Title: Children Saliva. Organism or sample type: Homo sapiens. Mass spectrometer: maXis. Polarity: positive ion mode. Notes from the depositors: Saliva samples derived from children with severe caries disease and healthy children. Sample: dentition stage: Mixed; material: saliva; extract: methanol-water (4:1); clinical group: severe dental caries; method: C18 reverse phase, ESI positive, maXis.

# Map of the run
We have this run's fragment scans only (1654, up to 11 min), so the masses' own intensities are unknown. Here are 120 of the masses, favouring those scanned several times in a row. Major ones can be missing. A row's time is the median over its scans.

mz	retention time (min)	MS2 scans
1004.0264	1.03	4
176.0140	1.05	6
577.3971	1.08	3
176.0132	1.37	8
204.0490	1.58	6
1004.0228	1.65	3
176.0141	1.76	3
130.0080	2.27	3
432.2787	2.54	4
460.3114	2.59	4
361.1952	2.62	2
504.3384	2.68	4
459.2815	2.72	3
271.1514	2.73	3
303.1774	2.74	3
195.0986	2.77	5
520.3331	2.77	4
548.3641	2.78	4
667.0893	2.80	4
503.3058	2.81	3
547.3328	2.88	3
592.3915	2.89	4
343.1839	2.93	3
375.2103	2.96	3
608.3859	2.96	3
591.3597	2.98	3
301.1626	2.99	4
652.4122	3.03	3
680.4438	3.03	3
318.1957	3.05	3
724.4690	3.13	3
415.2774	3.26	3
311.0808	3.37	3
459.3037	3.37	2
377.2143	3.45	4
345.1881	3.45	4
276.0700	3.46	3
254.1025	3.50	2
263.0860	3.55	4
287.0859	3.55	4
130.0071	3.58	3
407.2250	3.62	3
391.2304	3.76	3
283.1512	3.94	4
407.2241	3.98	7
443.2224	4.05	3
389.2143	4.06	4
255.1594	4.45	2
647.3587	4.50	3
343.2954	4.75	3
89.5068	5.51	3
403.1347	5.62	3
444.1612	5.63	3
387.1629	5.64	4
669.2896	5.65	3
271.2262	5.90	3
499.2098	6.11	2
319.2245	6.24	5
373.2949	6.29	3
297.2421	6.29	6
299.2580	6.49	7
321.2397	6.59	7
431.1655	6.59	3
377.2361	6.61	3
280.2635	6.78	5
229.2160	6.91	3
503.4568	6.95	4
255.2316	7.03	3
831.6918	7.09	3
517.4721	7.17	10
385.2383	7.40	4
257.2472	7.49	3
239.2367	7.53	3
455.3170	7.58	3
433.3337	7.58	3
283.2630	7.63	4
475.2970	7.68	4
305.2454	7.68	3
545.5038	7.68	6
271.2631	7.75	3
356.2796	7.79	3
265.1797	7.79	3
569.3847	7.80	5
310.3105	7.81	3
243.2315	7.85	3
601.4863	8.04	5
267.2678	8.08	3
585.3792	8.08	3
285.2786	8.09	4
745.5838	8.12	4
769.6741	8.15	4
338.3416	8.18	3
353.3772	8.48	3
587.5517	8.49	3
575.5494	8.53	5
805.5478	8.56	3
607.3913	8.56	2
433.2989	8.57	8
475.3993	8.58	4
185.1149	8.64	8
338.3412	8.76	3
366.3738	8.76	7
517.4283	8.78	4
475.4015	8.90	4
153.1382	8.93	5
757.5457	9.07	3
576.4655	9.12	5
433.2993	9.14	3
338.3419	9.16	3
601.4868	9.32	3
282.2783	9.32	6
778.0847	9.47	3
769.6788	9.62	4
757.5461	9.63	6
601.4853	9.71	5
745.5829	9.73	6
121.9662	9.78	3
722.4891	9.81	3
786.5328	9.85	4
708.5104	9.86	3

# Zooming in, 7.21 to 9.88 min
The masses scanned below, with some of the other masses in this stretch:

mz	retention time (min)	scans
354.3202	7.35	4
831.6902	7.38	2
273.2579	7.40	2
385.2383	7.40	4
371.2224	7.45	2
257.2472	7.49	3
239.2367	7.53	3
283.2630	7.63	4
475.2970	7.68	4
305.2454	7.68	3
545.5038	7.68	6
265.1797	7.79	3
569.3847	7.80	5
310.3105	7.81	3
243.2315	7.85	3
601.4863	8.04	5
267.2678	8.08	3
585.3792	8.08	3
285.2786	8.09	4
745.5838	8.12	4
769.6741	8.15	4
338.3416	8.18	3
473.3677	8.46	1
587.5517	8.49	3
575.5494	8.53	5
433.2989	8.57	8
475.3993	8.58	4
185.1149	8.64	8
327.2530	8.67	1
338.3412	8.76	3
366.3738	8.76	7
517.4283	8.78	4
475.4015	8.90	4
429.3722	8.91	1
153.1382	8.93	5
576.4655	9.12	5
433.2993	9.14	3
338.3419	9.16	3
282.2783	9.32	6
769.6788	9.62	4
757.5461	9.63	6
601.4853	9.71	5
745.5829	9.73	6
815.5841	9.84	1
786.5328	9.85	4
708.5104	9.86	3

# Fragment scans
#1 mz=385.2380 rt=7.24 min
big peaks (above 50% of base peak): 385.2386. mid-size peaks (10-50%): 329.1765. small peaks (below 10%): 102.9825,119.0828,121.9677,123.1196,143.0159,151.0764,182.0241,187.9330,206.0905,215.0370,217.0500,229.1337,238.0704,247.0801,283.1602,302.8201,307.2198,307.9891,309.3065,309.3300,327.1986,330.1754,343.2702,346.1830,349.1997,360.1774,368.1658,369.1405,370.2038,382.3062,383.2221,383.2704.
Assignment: Best ion formula, uncertain: C24H33O4+.
Peaks: m/z 329.1765 C20H25O4+; m/z 385.2386 C24H33O4+ (precursor)

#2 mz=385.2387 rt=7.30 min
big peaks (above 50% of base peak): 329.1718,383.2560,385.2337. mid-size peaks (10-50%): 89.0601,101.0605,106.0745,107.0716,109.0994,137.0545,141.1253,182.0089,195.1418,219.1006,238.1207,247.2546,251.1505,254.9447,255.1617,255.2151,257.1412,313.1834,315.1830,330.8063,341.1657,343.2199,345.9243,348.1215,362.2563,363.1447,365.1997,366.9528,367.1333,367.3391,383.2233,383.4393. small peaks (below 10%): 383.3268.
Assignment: Low-mass fragments fit 101.0605 C5H9O2+, 89.0601 C4H9O2+. Commonly read as 89.0601 (polyethylene glycol unit), though other structures fit.

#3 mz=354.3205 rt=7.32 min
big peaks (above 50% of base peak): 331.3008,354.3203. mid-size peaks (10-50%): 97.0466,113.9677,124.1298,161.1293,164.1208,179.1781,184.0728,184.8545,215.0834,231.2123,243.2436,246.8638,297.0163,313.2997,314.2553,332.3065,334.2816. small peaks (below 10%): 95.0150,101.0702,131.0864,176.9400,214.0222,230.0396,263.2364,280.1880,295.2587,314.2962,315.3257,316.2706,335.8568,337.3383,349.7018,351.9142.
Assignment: Low-mass fragments fit 131.0864 C10H11+, 101.0702 C4H9N2O+.

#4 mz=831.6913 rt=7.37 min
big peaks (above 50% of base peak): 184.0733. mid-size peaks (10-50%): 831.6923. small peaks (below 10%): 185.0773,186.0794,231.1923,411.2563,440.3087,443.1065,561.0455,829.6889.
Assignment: Likely formula C47H95N2O7P ([M+H]+, ion C47H96N2O7P+).
Peaks: m/z 184.0733 C5H15NO4P+

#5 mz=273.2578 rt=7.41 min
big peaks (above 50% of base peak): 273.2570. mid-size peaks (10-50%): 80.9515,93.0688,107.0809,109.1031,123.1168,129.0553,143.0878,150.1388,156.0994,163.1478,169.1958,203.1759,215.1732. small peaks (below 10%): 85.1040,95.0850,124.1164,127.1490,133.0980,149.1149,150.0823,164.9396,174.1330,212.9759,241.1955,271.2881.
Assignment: Composition C20H33+; not identified further.

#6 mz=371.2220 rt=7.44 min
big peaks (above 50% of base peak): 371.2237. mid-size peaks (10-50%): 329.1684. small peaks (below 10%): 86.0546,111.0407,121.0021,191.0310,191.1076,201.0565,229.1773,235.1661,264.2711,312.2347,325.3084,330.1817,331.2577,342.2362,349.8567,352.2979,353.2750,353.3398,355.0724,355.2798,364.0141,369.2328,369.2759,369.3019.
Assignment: Best ion formula, uncertain: C23H31O4+. A better scan would help confirm this.

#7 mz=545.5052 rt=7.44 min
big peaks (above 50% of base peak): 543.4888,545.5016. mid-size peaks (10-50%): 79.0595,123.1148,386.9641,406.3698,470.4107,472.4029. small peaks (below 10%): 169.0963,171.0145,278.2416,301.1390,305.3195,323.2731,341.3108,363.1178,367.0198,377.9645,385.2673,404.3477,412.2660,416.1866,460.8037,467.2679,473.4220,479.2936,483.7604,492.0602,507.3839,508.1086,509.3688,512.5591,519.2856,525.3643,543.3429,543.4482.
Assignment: Formula candidates: C35H65N2O2+ 0.10.

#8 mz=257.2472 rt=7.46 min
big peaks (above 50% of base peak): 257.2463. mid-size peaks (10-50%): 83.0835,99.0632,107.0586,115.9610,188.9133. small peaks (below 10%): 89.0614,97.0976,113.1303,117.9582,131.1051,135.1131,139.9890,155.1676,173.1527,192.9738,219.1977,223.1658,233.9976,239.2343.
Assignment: Likely formula C16H32O2 ([M+H]+, ion C16H33O2+).

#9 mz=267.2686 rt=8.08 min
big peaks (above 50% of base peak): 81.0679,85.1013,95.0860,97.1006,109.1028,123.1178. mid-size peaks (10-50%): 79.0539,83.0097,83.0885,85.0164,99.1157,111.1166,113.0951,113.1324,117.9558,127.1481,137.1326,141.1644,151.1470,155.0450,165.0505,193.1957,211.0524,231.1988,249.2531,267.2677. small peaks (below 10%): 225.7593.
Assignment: Likely formula C18H34O ([M+H]+, ion C18H35O+). A better scan would help confirm this.
Peaks: m/z 79.0539 C6H7+; m/z 85.1013 C6H13+; m/z 95.0860 C7H11+; m/z 97.1006 C7H13+; m/z 99.1157 C7H15+; m/z 111.1166 C8H15+; m/z 113.0951 C7H13O+; m/z 113.1324 C8H17+; m/z 123.1178 C9H15+; m/z 127.1481 C9H19+; m/z 137.1326 C10H17+; m/z 141.1644 C10H21+; m/z 151.1470 C11H19+; m/z 193.1957 C14H25+; m/z 267.2677 C18H35O+ (precursor)

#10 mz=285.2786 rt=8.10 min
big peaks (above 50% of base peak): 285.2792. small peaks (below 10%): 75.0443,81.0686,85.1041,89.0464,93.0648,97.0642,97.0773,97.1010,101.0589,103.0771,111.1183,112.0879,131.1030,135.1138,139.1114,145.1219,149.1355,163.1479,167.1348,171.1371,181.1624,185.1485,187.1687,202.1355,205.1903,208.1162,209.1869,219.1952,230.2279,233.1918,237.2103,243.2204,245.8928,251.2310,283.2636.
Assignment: Composition C18H37O2+; not identified further.

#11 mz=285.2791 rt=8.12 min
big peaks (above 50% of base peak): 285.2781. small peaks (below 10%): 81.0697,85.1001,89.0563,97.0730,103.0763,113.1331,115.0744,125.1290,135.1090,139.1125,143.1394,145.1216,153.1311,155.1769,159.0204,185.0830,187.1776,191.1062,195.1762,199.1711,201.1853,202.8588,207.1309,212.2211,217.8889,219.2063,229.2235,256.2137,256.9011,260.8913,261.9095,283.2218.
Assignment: Best ion formula, uncertain: C18H37O2+.

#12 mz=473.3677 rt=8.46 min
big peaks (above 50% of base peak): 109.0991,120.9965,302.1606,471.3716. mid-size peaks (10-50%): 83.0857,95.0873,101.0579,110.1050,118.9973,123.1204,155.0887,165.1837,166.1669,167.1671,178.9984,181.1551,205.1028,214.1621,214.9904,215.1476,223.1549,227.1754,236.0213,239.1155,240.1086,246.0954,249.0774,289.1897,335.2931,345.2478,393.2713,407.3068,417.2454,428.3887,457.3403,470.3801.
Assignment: Low-mass fragments fit 83.0857 C6H11+.

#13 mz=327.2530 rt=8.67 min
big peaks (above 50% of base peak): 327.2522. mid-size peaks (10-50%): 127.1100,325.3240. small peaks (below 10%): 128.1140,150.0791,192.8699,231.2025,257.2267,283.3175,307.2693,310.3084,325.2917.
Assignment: Best ion formula, uncertain: C19H35O4+.

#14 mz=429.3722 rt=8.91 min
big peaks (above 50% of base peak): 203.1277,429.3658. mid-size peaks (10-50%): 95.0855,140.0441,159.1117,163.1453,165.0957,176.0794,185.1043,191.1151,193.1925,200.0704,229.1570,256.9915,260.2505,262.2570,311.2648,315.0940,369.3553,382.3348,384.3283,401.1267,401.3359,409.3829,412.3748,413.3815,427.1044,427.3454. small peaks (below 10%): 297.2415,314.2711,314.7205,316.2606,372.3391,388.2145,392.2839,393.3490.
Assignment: Precursor loses 2 H2O to 393.3490. Low-mass fragments fit 95.0855 C7H11+.

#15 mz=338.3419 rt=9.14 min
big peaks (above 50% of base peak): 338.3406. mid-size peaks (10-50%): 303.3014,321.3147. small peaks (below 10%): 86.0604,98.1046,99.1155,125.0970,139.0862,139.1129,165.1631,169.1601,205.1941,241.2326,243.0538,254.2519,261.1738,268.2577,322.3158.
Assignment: Composition C22H44NO+; not identified further. A better scan would help confirm this.

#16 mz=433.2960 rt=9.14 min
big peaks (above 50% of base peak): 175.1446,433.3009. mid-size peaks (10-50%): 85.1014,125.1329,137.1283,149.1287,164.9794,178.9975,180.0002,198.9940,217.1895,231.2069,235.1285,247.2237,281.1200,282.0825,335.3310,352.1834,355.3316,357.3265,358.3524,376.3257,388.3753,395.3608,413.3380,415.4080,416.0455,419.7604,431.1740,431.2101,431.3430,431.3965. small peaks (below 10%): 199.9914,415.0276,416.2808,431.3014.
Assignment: Low-mass fragments fit 125.1329 C9H17+, 85.1014 C6H13+.

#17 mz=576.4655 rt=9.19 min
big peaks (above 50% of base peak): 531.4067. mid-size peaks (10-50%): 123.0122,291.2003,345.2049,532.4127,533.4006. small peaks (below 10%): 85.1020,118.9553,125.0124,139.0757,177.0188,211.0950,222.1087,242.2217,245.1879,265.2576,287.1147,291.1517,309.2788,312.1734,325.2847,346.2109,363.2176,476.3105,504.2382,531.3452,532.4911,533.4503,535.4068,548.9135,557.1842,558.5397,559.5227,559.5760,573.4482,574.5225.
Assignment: Best ion formula, uncertain: C32H66NO5S+. A better scan would help confirm this.
Peaks: m/z 85.1020 C6H13+; m/z 139.0757 C8H11O2+; m/z 291.2003 C15H31O3S+; m/z 531.4067 C30H59O5S+

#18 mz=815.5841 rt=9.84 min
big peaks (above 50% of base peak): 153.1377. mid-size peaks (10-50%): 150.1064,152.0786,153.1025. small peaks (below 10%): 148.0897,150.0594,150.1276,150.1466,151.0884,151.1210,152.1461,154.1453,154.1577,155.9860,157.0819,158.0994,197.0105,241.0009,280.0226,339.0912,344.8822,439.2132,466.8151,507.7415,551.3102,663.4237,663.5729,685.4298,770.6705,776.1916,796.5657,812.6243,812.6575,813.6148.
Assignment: Low-mass fragments fit 153.1025 C8H13N2O+, 150.1276 C10H16N+.

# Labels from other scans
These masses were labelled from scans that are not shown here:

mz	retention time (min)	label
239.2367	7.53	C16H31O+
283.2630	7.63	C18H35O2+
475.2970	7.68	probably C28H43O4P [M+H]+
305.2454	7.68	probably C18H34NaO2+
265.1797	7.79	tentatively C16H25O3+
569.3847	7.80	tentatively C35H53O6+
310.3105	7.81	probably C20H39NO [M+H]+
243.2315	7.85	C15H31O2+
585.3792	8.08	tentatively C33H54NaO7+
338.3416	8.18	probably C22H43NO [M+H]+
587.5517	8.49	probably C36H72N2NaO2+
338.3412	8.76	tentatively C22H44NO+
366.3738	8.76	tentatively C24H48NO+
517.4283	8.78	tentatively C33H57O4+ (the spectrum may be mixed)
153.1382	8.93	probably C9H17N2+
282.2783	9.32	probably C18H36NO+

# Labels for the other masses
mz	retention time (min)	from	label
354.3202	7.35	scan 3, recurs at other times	unknown (perhaps background, or a peak's tail)
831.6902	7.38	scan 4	probably C47H95N2O7P [M+H]+
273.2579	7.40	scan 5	probably C20H33+
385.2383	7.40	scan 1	tentatively C24H33O4+
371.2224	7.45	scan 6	tentatively C23H31O4+
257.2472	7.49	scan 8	probably C16H32O2 [M+H]+
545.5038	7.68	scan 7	unknown
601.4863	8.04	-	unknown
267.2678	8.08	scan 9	probably C18H34O [M+H]+
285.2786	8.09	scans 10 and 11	probably C18H37O2+
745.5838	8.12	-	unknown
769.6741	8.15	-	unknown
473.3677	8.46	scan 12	unknown
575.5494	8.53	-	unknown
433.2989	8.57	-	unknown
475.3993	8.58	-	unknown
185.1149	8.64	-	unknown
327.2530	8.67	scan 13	tentatively C19H35O4+
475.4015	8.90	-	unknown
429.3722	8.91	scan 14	unknown
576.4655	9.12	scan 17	tentatively C32H66NO5S+
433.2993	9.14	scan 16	unknown
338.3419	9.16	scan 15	probably C22H44NO+
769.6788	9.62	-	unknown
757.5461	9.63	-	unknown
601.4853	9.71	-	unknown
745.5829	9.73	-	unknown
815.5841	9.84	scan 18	unknown
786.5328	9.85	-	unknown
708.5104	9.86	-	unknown